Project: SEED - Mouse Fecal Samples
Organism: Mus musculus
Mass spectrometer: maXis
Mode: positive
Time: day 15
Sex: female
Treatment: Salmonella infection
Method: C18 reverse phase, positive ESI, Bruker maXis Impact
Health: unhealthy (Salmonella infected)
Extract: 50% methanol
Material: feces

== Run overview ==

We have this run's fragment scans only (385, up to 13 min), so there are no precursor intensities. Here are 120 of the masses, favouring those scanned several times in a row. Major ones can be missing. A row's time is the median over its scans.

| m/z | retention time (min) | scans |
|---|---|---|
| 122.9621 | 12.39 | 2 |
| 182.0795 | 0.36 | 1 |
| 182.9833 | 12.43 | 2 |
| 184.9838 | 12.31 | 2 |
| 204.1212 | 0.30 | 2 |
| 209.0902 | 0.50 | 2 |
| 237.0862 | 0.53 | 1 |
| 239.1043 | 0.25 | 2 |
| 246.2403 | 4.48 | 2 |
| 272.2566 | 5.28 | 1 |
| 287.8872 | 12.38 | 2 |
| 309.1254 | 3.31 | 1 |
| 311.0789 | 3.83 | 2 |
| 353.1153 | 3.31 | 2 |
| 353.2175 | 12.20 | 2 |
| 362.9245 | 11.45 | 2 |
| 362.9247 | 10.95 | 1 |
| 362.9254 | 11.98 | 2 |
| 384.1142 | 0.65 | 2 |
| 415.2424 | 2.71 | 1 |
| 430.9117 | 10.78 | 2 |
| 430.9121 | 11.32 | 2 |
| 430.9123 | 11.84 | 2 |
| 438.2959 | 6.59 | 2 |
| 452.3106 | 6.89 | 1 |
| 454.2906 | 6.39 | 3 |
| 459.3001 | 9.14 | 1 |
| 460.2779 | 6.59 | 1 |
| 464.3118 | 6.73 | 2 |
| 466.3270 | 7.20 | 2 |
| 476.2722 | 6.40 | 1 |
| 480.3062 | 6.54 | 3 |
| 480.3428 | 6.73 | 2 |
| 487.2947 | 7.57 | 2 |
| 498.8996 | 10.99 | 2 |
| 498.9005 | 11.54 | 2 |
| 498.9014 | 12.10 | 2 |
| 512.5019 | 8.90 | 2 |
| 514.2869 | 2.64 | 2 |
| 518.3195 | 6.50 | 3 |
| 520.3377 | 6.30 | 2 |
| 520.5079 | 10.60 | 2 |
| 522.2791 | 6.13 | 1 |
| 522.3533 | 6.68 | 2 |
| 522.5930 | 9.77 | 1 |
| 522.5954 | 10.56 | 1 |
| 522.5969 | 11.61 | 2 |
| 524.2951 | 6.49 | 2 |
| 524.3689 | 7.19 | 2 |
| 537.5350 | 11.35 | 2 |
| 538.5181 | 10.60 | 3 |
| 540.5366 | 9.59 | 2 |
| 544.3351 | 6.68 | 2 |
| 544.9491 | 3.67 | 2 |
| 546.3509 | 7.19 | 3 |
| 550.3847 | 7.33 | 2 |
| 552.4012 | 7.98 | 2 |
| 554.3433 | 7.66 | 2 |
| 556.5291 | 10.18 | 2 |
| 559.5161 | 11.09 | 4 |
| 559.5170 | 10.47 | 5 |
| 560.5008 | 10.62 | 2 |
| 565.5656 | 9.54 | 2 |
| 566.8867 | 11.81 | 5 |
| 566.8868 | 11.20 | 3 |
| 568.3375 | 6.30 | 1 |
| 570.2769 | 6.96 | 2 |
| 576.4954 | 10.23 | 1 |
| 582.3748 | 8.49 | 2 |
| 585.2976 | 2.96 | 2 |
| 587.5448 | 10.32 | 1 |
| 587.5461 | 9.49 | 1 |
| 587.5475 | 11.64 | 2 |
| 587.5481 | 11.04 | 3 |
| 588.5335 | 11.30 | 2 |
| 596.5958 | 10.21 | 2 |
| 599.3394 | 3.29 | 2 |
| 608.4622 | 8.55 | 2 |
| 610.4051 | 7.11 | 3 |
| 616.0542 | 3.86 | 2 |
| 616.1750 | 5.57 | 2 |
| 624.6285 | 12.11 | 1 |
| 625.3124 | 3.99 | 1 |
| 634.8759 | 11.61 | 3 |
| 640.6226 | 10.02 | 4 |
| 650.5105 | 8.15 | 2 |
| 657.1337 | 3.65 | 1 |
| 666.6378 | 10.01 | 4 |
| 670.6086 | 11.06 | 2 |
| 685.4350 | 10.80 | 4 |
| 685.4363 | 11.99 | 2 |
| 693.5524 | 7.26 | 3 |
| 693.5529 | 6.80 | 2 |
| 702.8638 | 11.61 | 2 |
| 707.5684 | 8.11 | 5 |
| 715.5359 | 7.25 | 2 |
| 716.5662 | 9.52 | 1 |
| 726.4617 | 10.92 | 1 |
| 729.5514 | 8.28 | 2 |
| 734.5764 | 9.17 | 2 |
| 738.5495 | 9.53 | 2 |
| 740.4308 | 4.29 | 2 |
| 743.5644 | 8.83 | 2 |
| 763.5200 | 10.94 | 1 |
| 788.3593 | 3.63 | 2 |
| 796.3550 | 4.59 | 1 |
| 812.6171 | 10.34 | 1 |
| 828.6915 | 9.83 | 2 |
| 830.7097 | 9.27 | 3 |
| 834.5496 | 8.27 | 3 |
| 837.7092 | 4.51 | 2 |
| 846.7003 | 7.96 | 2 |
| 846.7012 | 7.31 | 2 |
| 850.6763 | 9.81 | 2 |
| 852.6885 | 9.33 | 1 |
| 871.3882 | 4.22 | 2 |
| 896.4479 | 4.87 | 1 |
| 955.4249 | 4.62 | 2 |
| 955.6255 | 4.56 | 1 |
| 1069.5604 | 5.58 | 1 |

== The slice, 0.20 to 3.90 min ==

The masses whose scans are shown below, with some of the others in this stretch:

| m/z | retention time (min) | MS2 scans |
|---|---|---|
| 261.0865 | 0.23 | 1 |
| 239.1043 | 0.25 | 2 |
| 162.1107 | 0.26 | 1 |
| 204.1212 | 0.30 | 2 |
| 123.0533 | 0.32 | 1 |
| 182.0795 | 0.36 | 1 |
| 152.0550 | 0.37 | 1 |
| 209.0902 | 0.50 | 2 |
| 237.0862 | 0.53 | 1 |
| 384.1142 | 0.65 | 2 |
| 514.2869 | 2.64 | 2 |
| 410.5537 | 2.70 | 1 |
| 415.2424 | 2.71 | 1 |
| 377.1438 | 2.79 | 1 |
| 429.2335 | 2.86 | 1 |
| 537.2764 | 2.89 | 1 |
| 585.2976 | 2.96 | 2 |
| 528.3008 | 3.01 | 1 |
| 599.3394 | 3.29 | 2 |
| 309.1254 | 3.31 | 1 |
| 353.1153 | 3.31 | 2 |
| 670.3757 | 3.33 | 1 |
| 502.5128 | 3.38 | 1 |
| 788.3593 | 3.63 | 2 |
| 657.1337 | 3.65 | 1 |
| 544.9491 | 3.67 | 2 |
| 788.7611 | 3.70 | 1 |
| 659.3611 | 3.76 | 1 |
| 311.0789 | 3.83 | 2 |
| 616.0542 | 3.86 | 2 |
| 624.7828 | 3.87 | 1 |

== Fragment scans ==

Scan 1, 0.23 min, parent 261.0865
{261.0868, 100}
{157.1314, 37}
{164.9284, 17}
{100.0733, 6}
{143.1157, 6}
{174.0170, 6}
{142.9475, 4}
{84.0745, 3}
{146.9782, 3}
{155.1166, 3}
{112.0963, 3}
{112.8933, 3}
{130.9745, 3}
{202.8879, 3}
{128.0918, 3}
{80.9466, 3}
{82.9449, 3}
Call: The ion is C8H18N2NaO4S+. This ion alone may not settle the call.

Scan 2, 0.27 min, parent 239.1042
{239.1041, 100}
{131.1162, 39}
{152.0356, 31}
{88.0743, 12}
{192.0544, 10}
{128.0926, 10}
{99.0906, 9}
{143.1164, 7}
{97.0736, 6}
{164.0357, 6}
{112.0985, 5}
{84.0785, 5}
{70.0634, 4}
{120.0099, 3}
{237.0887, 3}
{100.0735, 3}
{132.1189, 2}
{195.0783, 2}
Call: Level 3: C8H18N2O4S | [M+H]+ | 4-(2-Hydroxyethyl)-1-piperazineethanesulfonic acid or isomer | C1CN(CCS(=O)(=O)[O-])CC[NH+]1CCO. Compound class: Organoheterocyclic compounds / Diazinanes.
Assigned peaks: 239.1041 C8H19N2O4S+ precursor | 195.0783 C6H15N2O3S+ loss of C2H4O | 164.0357 C5H10NO3S+ loss of C3H9NO | 152.0356 C4H10NO3S+ loss of C4H9NO | 143.1164 C7H15N2O+ loss of CH4O3S | 131.1162 C6H15N2O+ loss of C2H4O3S | 99.0906 C5H11N2+ loss of C3H8O4S | 88.0743 C4H10NO+ loss of C4H9NO3S

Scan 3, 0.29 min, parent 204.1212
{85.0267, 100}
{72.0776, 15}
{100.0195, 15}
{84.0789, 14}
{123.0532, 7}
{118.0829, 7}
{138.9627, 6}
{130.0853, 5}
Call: The ion is C9H18NO4+. This scan alone may not settle the call. Confidence 0.96.
Assigned peaks: 130.0853 C6H12NO2+ loss of C3H6O2 | 85.0267 C4H5O2+ loss of C5H13NO2

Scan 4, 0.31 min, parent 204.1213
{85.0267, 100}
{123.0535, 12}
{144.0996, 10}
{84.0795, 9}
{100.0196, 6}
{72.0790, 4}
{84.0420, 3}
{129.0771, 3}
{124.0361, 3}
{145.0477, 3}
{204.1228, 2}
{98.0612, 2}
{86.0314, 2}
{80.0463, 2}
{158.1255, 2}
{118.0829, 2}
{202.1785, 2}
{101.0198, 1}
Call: The ion is C9H18NO4+. This scan alone may not settle the call. Some main peaks are unassigned, so the spectrum may be mixed.

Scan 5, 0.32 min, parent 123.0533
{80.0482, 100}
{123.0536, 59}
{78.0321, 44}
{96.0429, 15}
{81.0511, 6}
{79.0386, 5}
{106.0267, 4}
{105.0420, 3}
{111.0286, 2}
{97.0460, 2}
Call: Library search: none. Formula: undetermined. Neutral losses: HCN to 96.0429, HNCO to 80.0482, CH3NO to 78.0321. Low-mass fragments fit 80.0482 C5H6N+, 79.0386 C2H7O3+.

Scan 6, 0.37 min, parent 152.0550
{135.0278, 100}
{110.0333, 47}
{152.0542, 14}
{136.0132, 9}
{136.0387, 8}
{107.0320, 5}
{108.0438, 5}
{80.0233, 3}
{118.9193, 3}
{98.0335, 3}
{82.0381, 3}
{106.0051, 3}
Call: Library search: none. Formula: undetermined. Neutral losses: NH3 to 135.0278. Low-mass fragments fit 110.0333 C4H4N3O+.

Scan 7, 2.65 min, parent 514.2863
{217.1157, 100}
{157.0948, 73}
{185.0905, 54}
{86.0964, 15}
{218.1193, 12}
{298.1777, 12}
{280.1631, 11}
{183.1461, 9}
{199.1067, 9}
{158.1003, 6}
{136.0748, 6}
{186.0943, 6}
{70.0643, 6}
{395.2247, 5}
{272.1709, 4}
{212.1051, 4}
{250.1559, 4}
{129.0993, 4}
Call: C23H40N5O8+; most likely C23H39N5O8 as [M+H]+. No structure assigned. Confidence 0.91. Class: Polypeptides. This scan alone may not settle the call.
Assigned peaks: 395.2247 C19H31N4O5+ loss of C4H9NO3 | 280.1631 C14H22N3O3+ | 250.1559 C18H20N+ | 217.1157 C9H17N2O4+ | 212.1051 C14H14NO+ | 199.1067 C9H15N2O3+ | 185.0905 C8H13N2O3+ | 136.0748 C8H10NO+ | 86.0964 C5H12N+ | 70.0643 C4H8N+

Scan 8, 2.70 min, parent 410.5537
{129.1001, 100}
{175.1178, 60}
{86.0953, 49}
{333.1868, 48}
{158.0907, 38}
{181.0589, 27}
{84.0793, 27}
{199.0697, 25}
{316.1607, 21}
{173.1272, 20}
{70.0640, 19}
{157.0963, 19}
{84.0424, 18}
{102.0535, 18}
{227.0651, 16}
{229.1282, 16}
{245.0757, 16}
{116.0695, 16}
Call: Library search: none. Formula: undetermined. Low-mass fragments fit 158.0907 C6H12N3O2+, 116.0695 C5H10NO2+, 102.0535 C4H8NO2+, 86.0953 C5H12N+, 84.0793 C5H10N+, 70.0640 C4H8N+.

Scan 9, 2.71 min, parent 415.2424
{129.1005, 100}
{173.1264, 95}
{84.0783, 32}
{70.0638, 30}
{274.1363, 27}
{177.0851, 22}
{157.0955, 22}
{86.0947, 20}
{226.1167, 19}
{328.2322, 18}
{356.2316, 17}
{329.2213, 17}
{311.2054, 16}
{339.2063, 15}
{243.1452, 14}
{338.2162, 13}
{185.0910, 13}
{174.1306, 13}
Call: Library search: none. Formula: undetermined. Low-mass fragments fit 70.0638 C4H8N+.

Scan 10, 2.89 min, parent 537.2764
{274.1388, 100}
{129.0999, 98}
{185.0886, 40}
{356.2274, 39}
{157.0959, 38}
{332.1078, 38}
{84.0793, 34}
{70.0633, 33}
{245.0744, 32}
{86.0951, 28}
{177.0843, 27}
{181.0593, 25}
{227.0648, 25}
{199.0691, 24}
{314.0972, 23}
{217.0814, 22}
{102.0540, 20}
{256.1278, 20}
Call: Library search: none. Formula: undetermined. Low-mass fragments fit 102.0540 C4H8NO2+, 86.0951 C5H12N+, 84.0793 C5H10N+.

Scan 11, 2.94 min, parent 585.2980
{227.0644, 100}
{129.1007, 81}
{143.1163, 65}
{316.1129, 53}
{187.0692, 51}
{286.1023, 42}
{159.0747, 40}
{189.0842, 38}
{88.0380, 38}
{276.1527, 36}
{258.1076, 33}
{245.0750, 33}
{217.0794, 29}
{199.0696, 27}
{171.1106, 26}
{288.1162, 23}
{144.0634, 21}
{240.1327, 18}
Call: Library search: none. Formula: undetermined. Low-mass fragments fit 159.0747 C6H11N2O3+, 144.0634 C6H10NO3+, 88.0380 C3H6NO2+.

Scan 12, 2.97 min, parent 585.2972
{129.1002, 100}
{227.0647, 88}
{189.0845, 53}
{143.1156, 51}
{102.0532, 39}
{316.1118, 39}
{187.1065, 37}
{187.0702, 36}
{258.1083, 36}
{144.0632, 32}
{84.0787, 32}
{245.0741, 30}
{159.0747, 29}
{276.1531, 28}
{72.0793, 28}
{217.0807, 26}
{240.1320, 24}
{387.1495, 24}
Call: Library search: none. Formula: undetermined. Low-mass fragments fit 159.0747 C6H11N2O3+, 102.0532 C4H8NO2+, 72.0793 C4H10N+.

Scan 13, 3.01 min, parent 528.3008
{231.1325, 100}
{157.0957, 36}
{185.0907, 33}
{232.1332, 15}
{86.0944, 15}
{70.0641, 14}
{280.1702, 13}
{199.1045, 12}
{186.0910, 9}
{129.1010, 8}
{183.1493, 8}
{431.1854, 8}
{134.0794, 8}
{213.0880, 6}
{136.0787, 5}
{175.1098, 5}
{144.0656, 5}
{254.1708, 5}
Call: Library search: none. Formula: undetermined. Low-mass fragments fit 134.0794 C5H12NO3+, 70.0641 C4H8N+.

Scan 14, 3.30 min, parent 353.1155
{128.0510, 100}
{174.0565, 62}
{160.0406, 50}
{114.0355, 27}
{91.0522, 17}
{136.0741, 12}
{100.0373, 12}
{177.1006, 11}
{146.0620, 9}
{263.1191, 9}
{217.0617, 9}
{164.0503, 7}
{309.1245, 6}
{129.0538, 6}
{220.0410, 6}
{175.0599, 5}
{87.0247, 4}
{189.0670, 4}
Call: Tentatively Benzylpenicilloic acid, CC1(C)SC(C(NC(=O)Cc2ccccc2)C(=O)O)NC1C(=O)O (C16H20N2O5S, [M+H]+). Confidence 0.69. Class: Carboxylic acids and derivatives.
Possible structures for C16H20N2O5S [M+H]+ (probability): Benzylpenicilloic acid, CC1(C)SC(C(NC(=O)Cc2ccccc2)C(=O)O)NC1C(=O)O, p=0.69 | CC1(C)C(C(=O)O)N2C(=O)C(NC(=O)Cc3ccccc3)C2[SH]1O, p=0.07 | other, p=0.24
Assigned peaks: 309.1245 C15H21N2O3S+ loss of CO2 | 263.1191 C14H19N2OS+ loss of C2H2O4 | 220.0410 C11H10NO2S+ loss of C5H11NO3 | 217.0617 C8H13N2O3S+ loss of C8H8O2 | 177.1006 C10H13N2O+ loss of C6H8O4S | 174.0565 C7H12NO2S+ loss of C9H9NO3 | 160.0406 C6H10NO2S+ loss of C10H11NO3 | 146.0620 C6H12NOS+ | 136.0741 C8H10NO+ | 128.0510 C6H10NS+ | 114.0355 C5H8NS+ | 87.0247 C4H7S+

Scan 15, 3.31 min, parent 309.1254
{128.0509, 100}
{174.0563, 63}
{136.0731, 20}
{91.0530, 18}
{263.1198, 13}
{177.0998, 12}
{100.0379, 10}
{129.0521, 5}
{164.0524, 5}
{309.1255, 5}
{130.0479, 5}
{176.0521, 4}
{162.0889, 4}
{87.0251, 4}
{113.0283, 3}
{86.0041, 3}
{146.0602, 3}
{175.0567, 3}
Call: [M+H]+ of C15H20N2O3S, probably benzylpenilloic acid, CC1(C)SC(CNC(=O)Cc2ccccc2)NC1C(=O)O. Confidence 0.78. Class: Carboxylic acids and derivatives.
Possible structures for C15H20N2O3S [M+H]+ (probability): benzylpenilloic acid, CC1(C)SC(CNC(=O)Cc2ccccc2)NC1C(=O)O, p=0.78 | other, p=0.22
Assigned peaks: 309.1255 C15H21N2O3S+ precursor | 263.1198 C14H19N2OS+ loss of CH2O2 | 177.0998 C10H13N2O+ loss of C5H8O2S | 176.0521 C10H10NS+ loss of C5H11NO3 | 174.0563 C7H12NO2S+ loss of C8H9NO | 164.0524 C9H10NS+ loss of C6H11NO3 | 130.0479 C5H8NO3+ loss of C10H13NS | 128.0509 C6H10NS+ loss of C9H11NO3 | 100.0379 C4H6NO2+ | 91.0530 C7H7+ benzyl/tropylium

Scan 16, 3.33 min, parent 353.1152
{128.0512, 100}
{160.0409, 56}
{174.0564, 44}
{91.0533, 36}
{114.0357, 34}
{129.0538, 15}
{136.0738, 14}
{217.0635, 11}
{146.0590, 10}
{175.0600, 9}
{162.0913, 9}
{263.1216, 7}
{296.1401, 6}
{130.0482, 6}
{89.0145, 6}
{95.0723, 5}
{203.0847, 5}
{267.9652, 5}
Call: Tentatively Benzylpenicilloic acid, CC1(C)SC(C(NC(=O)Cc2ccccc2)C(=O)O)NC1C(=O)O (C16H20N2O5S, [M+H]+). Confidence 0.64. Class: Carboxylic acids and derivatives.
Possible structures for C16H20N2O5S [M+H]+ (probability): Benzylpenicilloic acid, CC1(C)SC(C(NC(=O)Cc2ccccc2)C(=O)O)NC1C(=O)O, p=0.64 | CC1(C)C(C(=O)O)N2C(=O)C(NC(=O)Cc3ccccc3)C2[SH]1O, p=0.07 | other, p=0.29
Assigned peaks: 217.0635 C8H13N2O3S+ loss of C8H8O2 | 174.0564 C7H12NO2S+ loss of C9H9NO3 | 160.0409 C6H10NO2S+ loss of C10H11NO3 | 146.0590 C9H8NO+ | 136.0738 C8H10NO+ | 130.0482 C5H8NO3+ | 128.0512 C6H10NS+ | 114.0357 C5H8NS+ | 91.0533 C7H7+

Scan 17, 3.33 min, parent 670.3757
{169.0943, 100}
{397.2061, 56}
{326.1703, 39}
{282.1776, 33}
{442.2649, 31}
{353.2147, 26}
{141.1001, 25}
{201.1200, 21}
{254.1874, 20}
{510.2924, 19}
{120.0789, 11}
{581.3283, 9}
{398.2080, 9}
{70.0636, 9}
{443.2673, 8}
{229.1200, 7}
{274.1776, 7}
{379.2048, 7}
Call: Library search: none. Formula: undetermined. Low-mass fragments fit 120.0789 C8H10N+, 70.0636 C4H8N+.

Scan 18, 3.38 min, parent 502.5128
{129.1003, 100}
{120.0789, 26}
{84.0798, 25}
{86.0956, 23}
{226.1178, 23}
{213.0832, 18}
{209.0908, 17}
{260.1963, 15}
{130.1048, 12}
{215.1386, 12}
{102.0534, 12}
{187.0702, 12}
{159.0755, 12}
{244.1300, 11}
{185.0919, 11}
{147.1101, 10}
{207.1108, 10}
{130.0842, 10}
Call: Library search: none. Formula: undetermined. Low-mass fragments fit 120.0789 C8H10N+, 102.0534 C4H8NO2+, 86.0956 C5H12N+, 84.0798 C5H10N+.

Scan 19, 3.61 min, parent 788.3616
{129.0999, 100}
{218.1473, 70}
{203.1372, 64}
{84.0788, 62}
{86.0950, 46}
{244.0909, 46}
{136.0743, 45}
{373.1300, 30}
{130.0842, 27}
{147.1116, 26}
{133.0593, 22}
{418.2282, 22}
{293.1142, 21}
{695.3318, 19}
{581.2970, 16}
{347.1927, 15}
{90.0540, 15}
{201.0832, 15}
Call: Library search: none. Formula: undetermined. Low-mass fragments fit 147.1116 C6H15N2O2+, 90.0540 C3H8NO2+, 86.0950 C5H12N+.

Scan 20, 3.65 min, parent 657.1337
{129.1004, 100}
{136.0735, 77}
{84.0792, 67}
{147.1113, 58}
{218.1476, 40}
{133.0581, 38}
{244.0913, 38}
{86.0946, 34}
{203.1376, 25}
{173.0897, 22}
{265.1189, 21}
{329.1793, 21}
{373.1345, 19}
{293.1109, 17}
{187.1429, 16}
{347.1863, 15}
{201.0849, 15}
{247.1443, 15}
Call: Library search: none. Formula: undetermined. Low-mass fragments fit 147.1113 C6H15N2O2+, 84.0792 C5H10N+.

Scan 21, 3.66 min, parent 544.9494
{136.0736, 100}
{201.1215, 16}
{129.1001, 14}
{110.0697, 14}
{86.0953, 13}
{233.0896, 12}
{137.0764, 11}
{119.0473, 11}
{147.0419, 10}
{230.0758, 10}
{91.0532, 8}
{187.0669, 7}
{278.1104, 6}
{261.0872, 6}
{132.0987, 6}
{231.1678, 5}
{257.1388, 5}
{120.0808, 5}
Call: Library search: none. Formula: undetermined. Low-mass fragments fit 110.0697 C5H8N3+, 91.0532 C7H7+, 86.0953 C5H12N+.

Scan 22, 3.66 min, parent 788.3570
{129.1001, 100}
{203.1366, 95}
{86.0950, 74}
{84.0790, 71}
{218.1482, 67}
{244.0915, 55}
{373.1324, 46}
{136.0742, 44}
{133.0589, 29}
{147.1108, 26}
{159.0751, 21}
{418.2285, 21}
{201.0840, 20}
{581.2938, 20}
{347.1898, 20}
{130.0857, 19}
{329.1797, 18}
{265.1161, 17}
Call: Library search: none. Formula: undetermined. Low-mass fragments fit 159.0751 C6H11N2O3+, 147.1108 C6H15N2O2+, 130.0857 C6H12NO2+, 86.0950 C5H12N+.

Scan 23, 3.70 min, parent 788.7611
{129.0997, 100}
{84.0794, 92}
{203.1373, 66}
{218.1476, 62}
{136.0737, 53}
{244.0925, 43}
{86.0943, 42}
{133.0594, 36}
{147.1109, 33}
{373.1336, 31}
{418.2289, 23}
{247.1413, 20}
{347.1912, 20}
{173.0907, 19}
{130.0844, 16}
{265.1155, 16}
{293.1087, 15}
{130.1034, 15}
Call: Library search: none. Formula: undetermined. Low-mass fragments fit 147.1109 C6H15N2O2+, 84.0794 C5H10N+.

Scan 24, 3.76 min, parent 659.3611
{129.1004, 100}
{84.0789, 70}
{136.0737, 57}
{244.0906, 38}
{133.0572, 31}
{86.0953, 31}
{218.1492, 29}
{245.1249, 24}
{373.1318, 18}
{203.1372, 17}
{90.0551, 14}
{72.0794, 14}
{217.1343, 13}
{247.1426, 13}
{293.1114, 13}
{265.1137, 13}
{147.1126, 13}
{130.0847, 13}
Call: Ion formula probably C29H51N6O11+. This spectrum alone may not be enough to confirm it. Confidence 0.58.
Assigned peaks: 373.1318 C14H21N4O8+ | 247.1426 C14H19N2O2+ | 244.0906 C9H14N3O5+ | 203.1372 C9H19N2O3+ | 136.0737 C8H10NO+ | 130.0847 C6H12NO2+ | 129.1004 C6H13N2O+ | 90.0551 C3H8NO2+ | 86.0953 C5H12N+ | 72.0794 C4H10N+

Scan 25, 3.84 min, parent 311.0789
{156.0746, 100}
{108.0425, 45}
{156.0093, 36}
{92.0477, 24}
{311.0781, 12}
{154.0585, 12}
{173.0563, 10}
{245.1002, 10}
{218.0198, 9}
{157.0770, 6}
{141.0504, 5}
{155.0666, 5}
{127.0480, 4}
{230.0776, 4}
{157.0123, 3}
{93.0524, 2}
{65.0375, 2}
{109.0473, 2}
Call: [M+H]+ of C12H14N4O4S, probably Sulfadimethoxine, COc1cc(NS(=O)(=O)c2ccc(N)cc2)nc(OC)n1. Confidence 0.79. Class: Benzene and substituted derivatives.
Possible structures for C12H14N4O4S [M+H]+ (probability): Sulfadimethoxine, COc1cc(NS(=O)(=O)c2ccc(N)cc2)nc(OC)n1, p=0.79 | sulphamoprine, COc1cc(OC)nc(NS(=O)(=O)c2ccc(N)cc2)n1, p=0.09 | Sulfadoxine, COc1ncnc(NS(=O)(=O)c2ccc(N)cc2)c1OC, p=0.05 | other, p=0.07
Assigned peaks: 311.0781 C12H15N4O4S+ precursor | 245.1002 C12H13N4O2+ loss of H2O2S | 218.0198 C6H8N3O4S+ loss of C6H7N | 173.0563 C9H7N3O+• | 156.0746 C6H10N3O2+ loss of C6H5NO2S | 156.0093 C6H6NO2S+ loss of C6H9N3O2

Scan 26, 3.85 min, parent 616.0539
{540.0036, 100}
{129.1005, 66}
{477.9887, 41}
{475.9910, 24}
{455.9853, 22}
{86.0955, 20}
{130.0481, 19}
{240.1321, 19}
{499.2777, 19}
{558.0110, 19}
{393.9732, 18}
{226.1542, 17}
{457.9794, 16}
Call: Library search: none. Formula: undetermined. Low-mass fragments fit 130.0481 C5H8NO3+, 86.0955 C5H12N+.

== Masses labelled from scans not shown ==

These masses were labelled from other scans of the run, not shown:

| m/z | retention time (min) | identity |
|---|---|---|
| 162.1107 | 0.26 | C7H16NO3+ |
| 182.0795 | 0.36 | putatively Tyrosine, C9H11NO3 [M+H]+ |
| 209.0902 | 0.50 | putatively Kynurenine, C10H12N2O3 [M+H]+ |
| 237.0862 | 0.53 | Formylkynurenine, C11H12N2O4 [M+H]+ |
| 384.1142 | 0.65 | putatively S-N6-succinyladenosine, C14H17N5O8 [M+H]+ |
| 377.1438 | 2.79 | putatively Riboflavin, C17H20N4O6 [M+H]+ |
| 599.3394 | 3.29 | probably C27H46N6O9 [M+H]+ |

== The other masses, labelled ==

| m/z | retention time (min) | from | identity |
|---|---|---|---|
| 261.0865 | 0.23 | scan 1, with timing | probably [M+Na]+ of the molecule that gives 239.1043 (C8H18N2O4S), usually a lab contaminant |
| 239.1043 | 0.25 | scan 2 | tentatively 4-(2-Hydroxyethyl)-1-piperazineethanesulfonic acid or an isomer, C8H18N2O4S [M+H]+, usually a lab contaminant |
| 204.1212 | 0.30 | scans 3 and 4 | probably C9H18NO4+ |
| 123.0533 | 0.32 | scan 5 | unknown |
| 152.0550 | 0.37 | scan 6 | unknown |
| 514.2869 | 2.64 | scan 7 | probably C23H39N5O8 [M+H]+ |
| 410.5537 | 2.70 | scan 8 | unknown |
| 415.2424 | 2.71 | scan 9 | unknown |
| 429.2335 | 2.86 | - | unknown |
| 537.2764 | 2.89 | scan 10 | unknown |
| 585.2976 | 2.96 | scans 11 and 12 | unknown |
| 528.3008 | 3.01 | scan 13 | unknown |
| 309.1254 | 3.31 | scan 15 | likely benzylpenilloic acid, C15H20N2O3S [M+H]+ |
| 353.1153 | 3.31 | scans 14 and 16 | tentatively Benzylpenicilloic acid, C16H20N2O5S [M+H]+ |
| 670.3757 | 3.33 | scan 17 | unknown |
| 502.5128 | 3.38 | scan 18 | unknown |
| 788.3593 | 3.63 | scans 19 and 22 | unknown |
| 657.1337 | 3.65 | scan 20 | unknown |
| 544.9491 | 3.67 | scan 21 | unknown |
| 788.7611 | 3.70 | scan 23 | unknown |
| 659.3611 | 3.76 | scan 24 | tentatively C29H51N6O11+ |
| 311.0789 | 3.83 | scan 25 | likely Sulfadimethoxine, C12H14N4O4S [M+H]+, often an added standard |
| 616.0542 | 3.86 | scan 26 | unknown |
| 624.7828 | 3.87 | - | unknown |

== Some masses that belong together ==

- At 0.25 min, 2 masses probably come from one molecule, tentatively 4-(2-Hydroxyethyl)-1-piperazineethanesulfonic acid or an isomer (C8H18N2O4S), usually a lab contaminant: 239.1043 [M+H]+ and 261.0865 [M+Na]+.